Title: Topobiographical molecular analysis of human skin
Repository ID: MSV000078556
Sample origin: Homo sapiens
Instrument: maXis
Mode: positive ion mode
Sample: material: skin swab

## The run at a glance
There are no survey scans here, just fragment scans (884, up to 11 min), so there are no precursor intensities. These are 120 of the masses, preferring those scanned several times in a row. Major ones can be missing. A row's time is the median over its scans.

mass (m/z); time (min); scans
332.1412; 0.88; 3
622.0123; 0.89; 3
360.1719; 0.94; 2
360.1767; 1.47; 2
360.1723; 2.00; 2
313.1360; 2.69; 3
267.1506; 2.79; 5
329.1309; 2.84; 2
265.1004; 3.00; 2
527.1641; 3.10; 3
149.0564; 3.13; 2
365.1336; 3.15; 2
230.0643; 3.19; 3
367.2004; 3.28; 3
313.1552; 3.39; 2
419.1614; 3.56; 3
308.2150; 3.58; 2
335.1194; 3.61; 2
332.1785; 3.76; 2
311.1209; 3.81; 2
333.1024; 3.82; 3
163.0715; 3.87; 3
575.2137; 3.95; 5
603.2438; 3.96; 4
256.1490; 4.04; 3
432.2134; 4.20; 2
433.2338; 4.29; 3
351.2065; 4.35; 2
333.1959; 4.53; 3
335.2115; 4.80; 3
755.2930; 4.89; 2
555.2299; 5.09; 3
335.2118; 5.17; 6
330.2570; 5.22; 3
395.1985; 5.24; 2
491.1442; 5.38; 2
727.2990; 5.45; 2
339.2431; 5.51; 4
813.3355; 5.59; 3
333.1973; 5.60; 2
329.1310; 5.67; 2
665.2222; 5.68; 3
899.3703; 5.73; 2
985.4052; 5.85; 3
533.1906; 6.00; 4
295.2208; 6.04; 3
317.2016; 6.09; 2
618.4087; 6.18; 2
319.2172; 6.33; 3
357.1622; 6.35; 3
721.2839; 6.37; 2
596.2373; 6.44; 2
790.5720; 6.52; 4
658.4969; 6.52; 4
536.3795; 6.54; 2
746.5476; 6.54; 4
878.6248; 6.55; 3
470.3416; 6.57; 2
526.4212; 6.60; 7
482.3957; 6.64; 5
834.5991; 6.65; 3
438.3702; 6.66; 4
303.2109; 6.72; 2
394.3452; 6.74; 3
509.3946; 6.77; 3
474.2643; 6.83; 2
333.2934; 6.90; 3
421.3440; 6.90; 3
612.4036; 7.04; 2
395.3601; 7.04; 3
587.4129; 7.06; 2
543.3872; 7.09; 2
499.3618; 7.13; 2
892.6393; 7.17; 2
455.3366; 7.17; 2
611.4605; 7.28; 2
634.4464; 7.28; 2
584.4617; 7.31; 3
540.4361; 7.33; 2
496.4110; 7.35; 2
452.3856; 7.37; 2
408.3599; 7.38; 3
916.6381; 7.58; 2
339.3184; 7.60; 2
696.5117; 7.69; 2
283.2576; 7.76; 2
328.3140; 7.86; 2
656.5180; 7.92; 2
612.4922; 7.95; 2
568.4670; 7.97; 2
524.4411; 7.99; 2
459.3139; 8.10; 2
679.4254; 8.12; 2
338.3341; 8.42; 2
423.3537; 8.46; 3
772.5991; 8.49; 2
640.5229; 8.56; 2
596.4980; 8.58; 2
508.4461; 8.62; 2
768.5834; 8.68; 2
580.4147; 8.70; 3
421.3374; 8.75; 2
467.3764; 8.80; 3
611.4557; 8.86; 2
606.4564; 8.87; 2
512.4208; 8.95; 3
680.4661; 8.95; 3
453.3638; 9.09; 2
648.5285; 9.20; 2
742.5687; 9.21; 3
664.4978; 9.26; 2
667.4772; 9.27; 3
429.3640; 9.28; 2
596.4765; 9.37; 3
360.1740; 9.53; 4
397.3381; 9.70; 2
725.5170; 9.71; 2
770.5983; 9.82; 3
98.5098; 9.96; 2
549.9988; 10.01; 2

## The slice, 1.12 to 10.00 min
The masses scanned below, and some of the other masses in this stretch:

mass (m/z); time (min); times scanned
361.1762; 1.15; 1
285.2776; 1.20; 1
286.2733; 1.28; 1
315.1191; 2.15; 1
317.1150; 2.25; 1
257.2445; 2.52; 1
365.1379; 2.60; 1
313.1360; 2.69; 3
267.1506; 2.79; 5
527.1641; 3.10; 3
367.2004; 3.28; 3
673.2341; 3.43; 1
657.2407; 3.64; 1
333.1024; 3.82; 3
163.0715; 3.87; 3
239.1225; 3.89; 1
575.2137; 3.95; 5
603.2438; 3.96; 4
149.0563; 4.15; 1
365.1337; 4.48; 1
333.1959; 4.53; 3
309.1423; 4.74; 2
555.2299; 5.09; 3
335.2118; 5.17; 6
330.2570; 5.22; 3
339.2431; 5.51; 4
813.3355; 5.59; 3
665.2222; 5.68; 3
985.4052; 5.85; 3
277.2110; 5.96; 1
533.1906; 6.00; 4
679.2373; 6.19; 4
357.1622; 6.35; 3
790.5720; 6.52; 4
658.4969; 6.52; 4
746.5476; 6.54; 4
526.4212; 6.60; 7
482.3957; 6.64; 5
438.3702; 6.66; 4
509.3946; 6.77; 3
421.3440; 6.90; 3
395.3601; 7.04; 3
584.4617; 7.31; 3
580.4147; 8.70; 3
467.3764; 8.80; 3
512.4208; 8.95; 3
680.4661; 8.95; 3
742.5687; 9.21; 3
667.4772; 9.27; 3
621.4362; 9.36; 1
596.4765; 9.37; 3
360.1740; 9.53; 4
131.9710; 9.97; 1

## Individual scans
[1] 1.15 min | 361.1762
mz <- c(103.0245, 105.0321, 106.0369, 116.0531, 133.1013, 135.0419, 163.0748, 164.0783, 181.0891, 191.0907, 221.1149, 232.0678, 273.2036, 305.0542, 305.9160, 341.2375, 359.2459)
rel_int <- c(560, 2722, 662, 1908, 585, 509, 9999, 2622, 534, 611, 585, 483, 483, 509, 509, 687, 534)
Ion formula probably C19H25N2O5+. Another ion of the same compound would help confirm this. (p = 0.59).
Assigned peaks:
  221.1149 = C13H17O3+
  191.0907 = C8H15O5+
  163.0748 = C10H11O2+
  135.0419 = C8H7O2+
  133.1013 = C10H13+
  105.0321 = C7H5O+

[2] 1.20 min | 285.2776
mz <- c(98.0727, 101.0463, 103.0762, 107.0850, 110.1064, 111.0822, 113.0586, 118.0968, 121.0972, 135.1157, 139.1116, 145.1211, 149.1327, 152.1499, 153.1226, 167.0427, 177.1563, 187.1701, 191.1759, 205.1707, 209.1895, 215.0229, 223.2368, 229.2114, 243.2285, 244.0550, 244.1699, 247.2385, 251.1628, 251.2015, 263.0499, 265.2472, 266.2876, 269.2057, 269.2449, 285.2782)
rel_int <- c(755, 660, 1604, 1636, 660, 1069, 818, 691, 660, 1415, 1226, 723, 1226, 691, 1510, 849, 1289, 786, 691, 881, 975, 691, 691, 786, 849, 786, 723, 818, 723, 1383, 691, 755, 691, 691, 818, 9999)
Ion formula probably C18H37O2+. This scan alone may not settle the call.

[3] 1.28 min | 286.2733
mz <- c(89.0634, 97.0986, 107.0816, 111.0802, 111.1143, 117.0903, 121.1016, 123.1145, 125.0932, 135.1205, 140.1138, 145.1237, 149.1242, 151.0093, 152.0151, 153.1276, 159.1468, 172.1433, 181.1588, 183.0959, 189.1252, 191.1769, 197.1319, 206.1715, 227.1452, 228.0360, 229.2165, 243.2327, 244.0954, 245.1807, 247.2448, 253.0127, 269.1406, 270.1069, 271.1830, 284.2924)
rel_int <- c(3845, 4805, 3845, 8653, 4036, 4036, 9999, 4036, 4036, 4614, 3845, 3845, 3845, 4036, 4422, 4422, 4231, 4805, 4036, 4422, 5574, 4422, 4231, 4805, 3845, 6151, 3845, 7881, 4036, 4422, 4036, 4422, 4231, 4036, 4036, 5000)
Ion formula probably C17H36NO2+.

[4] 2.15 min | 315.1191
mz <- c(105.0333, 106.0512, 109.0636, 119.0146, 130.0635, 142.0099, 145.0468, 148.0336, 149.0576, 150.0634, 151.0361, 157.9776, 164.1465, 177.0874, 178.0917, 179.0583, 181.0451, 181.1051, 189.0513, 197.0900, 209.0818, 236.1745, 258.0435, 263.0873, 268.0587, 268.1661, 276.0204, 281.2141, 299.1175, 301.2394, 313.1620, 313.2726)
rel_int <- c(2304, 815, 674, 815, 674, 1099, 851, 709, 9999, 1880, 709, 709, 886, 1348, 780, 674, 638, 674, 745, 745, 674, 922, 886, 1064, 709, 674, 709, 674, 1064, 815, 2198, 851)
[M+H]+ of C18H18O5, probably Diethylene glycol dibenzoate, O=C(OCCOCCOC(=O)c1ccccc1)c1ccccc1. This scan alone may not settle the call. (p = 0.81).
Possible structures for C18H18O5 [M+H]+ (probability):
  Diethylene glycol dibenzoate, O=C(OCCOCCOC(=O)c1ccccc1)c1ccccc1, p=0.81
  other, p=0.19
Assigned peaks:
  263.0873 = C14H15O5+ loss of C4H4
  209.0818 = C11H13O4+ (*OCCOCCOC(=O)c1ccccc1)
  189.0513 = C11H9O3+
  149.0576 = C9H9O2+ (*CCOC(=O)c1ccccc1)
  145.0468 = C6H9O4+
  109.0636 = C7H9O+
  105.0333 = C7H5O+ benzoyl

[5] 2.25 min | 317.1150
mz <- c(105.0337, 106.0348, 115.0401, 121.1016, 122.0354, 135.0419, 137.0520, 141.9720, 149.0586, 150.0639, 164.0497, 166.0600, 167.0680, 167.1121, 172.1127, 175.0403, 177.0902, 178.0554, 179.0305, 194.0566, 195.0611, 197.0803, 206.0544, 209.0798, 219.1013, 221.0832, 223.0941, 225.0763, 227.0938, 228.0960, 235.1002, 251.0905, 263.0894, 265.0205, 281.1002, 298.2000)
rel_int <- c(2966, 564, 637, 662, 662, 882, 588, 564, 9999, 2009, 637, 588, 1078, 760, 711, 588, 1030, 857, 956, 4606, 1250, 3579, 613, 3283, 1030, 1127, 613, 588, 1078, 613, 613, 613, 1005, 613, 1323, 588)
Ion formula probably C15H22ClO5+. This spectrum alone may not be enough to confirm it. (p = 0.53).
Assigned peaks:
  225.0763 = C11H13O5+ loss of C4H9Cl
  223.0941 = C12H15O4+ loss of C3H7ClO
  219.1013 = C13H15O3+
  209.0798 = C11H13O4+
  197.0803 = C10H13O4+
  177.0902 = C11H13O2+
  167.0680 = C9H11O3+
  149.0586 = C9H9O2+
  135.0419 = C8H7O2+
  121.1016 = C9H13+
  115.0401 = C5H7O3+
  105.0337 = C7H5O+

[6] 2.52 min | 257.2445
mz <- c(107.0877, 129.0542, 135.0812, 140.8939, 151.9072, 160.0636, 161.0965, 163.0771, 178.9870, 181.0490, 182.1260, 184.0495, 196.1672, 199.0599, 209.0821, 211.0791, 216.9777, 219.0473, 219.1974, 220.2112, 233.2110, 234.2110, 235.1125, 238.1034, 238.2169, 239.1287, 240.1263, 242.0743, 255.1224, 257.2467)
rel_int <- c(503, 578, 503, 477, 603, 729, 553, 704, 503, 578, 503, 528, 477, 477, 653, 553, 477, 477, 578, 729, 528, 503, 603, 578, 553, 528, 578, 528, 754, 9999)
Ion formula probably C16H33O2+. This scan alone may not settle the call.

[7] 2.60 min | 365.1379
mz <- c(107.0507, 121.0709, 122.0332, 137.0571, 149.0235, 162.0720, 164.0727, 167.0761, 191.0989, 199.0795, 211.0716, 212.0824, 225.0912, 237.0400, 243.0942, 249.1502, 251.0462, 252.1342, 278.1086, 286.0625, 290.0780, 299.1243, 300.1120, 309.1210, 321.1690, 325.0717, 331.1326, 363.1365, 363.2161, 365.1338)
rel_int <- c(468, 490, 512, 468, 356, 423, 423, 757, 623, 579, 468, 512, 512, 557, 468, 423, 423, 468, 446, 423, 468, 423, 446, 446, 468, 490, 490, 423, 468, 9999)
Ion formula probably C20H22NaO5+. Another ion of the same compound would help confirm this.

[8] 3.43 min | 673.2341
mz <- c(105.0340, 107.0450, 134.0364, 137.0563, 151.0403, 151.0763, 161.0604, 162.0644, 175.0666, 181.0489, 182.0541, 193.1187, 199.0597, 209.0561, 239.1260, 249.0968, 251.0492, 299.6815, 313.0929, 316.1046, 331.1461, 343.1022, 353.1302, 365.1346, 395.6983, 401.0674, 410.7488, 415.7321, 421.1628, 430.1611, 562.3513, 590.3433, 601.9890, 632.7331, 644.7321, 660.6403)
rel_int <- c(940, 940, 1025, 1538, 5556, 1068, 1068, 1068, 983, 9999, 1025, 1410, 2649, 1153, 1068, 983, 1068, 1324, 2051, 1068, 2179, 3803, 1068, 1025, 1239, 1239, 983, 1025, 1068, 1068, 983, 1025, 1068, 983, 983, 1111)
Ion formula probably C30H41O17+. (p = 0.55).
Assigned peaks:
  401.0674 = C16H17O12+
  353.1302 = C28H17+
  343.1022 = C15H19O9+
  331.1461 = C26H19+
  313.0929 = C14H17O8+
  249.0968 = C10H17O7+
  239.1260 = C13H19O4+
  209.0561 = C14H9O2+
  199.0597 = C9H11O5+
  181.0489 = C9H9O4+
  161.0604 = C10H9O2+
  151.0763 = C9H11O2+
  105.0340 = C7H5O+

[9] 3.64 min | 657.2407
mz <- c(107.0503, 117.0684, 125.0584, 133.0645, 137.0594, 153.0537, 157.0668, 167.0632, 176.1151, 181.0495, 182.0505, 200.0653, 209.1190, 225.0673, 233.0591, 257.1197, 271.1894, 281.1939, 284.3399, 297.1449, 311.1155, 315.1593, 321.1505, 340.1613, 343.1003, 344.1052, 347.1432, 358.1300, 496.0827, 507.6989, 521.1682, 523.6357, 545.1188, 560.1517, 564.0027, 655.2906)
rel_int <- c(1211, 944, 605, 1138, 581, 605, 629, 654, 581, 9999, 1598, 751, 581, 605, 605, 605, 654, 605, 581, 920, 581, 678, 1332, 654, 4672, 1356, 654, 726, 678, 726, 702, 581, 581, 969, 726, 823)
Ion formula probably C30H41O16+. (p = 0.56).
Assigned peaks:
  521.1682 = C25H29O12+
  343.1003 = C15H19O9+
  315.1593 = C19H23O4+
  297.1449 = C19H21O3+
  281.1939 = C13H29O6+
  271.1894 = C15H27O4+
  257.1197 = C9H21O8+
  233.0591 = C16H9O2+
  181.0495 = C9H9O4+
  153.0537 = C8H9O3+
  137.0594 = C8H9O2+
  133.0645 = C9H9O+
  125.0584 = C7H9O2+
  117.0684 = C9H9+
  107.0503 = C7H7O+

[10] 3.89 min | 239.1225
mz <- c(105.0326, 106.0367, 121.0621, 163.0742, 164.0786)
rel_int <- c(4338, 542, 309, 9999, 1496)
Ion formula probably C11H20NaO4+.

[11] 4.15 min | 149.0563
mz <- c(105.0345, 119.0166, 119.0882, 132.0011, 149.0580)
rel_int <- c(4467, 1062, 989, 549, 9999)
Ion formula probably C7H10NaO2+. This scan alone may not settle the call.

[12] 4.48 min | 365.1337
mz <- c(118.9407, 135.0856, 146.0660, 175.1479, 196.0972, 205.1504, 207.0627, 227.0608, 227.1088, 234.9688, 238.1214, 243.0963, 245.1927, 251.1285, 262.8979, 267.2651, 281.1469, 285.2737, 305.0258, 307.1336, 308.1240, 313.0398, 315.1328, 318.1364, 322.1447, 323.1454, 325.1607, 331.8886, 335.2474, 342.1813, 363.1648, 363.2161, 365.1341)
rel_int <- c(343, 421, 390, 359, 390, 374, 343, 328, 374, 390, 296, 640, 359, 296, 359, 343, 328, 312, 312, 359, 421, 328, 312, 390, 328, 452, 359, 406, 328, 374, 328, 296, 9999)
Ion formula probably C20H22NaO5+. Another ion of the same compound would help confirm this.

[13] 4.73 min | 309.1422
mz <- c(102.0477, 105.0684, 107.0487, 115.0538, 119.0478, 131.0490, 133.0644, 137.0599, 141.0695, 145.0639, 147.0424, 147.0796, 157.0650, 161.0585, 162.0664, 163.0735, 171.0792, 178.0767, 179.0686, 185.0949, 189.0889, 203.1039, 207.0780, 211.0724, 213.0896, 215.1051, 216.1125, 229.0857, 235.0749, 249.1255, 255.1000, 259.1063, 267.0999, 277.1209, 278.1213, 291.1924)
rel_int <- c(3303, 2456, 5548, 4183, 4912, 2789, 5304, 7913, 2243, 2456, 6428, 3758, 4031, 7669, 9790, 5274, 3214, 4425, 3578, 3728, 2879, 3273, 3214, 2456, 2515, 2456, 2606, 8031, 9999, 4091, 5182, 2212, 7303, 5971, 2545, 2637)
Probably not a sample metabolite as such: calcium adduct ion, CaC12H29O4S+. (p = 0.55)

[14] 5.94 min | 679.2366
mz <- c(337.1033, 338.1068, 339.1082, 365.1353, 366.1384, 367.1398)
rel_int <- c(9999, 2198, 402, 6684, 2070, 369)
Ion formula probably C35H35N8O5S+. This scan alone may not settle the call. (p = 0.68).
Possible structures for C35H34N8O5S [M+H]+ (probability):
  [C-]#[N+]C(=Cc1cc2c(s1)-c1ccc(N(C)CCOC(=O)NCc3ccc(COc4nc(N)nc5nc[nH]c45)cc3)cc1C2(C)C)C(=O)OC, p=0.21
  COC(=O)C(C#N)=Cc1cc2c(s1)-c1ccc(N(C)CCOC(=O)NCc3ccc(COc4nc(N)nc5nc[nH]c45)cc3)cc1C2(C)C, p=0.11
  other, p=0.68

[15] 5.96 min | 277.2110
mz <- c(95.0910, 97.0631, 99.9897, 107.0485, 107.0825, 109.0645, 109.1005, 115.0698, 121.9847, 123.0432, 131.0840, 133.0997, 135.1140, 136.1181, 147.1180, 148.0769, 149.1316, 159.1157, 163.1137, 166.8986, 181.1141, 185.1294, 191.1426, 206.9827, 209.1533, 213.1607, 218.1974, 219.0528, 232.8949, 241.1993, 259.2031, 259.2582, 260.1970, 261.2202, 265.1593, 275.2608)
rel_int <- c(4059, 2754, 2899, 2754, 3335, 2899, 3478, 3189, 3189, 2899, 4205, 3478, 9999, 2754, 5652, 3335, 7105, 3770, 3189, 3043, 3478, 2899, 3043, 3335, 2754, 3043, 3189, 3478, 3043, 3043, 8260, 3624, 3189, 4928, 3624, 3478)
Ion formula probably C16H30NaO2+. Another ion of the same compound would help confirm this.

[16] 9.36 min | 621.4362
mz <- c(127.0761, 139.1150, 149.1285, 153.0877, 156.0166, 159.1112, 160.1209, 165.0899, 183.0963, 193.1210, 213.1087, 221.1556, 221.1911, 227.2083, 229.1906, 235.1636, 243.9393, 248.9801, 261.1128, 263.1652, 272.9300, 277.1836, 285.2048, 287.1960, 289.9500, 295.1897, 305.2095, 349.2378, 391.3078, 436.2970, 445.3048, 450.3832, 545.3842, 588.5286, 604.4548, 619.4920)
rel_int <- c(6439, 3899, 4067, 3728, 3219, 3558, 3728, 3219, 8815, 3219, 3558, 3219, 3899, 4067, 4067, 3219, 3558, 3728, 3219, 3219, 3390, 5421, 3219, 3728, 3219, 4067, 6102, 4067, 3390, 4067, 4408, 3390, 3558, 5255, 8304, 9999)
Ion formula probably C36H61O8+. This scan alone may not settle the call.

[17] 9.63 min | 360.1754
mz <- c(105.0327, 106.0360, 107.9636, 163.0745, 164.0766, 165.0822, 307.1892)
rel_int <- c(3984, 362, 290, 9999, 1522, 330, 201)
Likely Di(propylene glycol) dibenzoate, CC(COCC(C)OC(=O)c1ccccc1)OC(=O)c1ccccc1 or a close isomer (C20H22O5, [M+NH4]+). (p = 0.82).
Possible structures for C20H22O5 [M+NH4]+ (probability):
  Di(propylene glycol) dibenzoate, CC(COCC(C)OC(=O)c1ccccc1)OC(=O)c1ccccc1, p=0.34
  2-(2-benzoyloxypropoxy)propyl benzoate, CC(COC(=O)c1ccccc1)OCC(C)OC(=O)c1ccccc1, p=0.14
  2-(1-benzoyloxypropan-2-yloxy)propyl benzoate, CC(COC(=O)c1ccccc1)OC(C)COC(=O)c1ccccc1, p=0.06
  3-(3-benzoyloxypropoxy)propyl benzoate, O=C(OCCCOCCCOC(=O)c1ccccc1)c1ccccc1, p=0.04
  other, p=0.42
Assigned peaks:
  163.0745 = C10H11O2+
  105.0327 = C7H5O+

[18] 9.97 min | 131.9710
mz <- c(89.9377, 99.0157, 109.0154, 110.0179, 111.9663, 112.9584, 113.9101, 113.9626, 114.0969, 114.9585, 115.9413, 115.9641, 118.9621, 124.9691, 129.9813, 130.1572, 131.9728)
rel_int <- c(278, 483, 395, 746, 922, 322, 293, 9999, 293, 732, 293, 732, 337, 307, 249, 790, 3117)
Reads as inorganic or metal-containing ion. (p = 0.80)

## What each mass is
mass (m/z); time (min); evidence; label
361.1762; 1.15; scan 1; tentatively C19H25N2O5+
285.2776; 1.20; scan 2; tentatively C18H37O2+
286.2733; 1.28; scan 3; tentatively C17H36NO2+
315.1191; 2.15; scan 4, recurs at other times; likely Diethylene glycol dibenzoate, C18H18O5 [M+H]+, usually a lab contaminant (perhaps background, or a peak's tail)
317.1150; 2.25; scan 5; tentatively C15H22ClO5+
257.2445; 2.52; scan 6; tentatively C16H33O2+
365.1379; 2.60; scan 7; tentatively C20H22NaO5+
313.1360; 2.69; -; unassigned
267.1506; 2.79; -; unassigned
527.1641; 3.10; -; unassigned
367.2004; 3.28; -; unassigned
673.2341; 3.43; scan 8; tentatively C30H41O17+
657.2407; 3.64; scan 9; tentatively C30H41O16+
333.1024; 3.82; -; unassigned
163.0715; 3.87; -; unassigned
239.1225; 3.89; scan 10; tentatively C11H20NaO4+
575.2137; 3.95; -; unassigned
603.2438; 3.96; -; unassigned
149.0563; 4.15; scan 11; tentatively C7H10NaO2+
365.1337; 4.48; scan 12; tentatively C20H22NaO5+
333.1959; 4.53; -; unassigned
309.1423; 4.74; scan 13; probably a calcium adduct ion
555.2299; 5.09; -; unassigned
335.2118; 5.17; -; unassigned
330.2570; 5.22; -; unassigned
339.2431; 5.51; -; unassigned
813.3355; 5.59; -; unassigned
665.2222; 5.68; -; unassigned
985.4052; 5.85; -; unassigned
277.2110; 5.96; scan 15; tentatively C16H30NaO2+
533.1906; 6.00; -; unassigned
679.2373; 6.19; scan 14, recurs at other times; tentatively C35H35N8O5S+ (perhaps background, or a peak's tail)
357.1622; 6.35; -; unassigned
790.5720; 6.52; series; probably an ethoxylated polymer, one of a series 44.026 Da apart in neutral mass
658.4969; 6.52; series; probably an ethoxylated polymer, one of a series 44.026 Da apart in neutral mass
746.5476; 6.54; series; probably an ethoxylated polymer, one of a series 44.026 Da apart in neutral mass
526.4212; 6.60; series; probably an ethoxylated polymer, one of a series 44.026 Da apart in neutral mass
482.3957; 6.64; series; probably an ethoxylated polymer, one of a series 44.026 Da apart in neutral mass
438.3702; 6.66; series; probably an ethoxylated polymer, one of a series 44.026 Da apart in neutral mass
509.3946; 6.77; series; probably an ethoxylated polymer, one of a series 44.026 Da apart in neutral mass
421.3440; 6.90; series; probably an ethoxylated polymer, one of a series 44.026 Da apart in neutral mass
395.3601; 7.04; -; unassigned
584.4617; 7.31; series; probably an ethoxylated polymer, one of a series 44.026 Da apart in neutral mass
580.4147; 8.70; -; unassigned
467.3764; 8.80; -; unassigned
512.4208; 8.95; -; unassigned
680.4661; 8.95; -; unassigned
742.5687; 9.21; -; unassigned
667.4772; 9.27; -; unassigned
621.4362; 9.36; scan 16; tentatively C36H61O8+
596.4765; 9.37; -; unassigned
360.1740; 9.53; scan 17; likely Di(propylene glycol) dibenzoate or an isomer, C20H22O5 [M+NH4]+, usually a lab contaminant
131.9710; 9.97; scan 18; probably an inorganic or metal-containing ion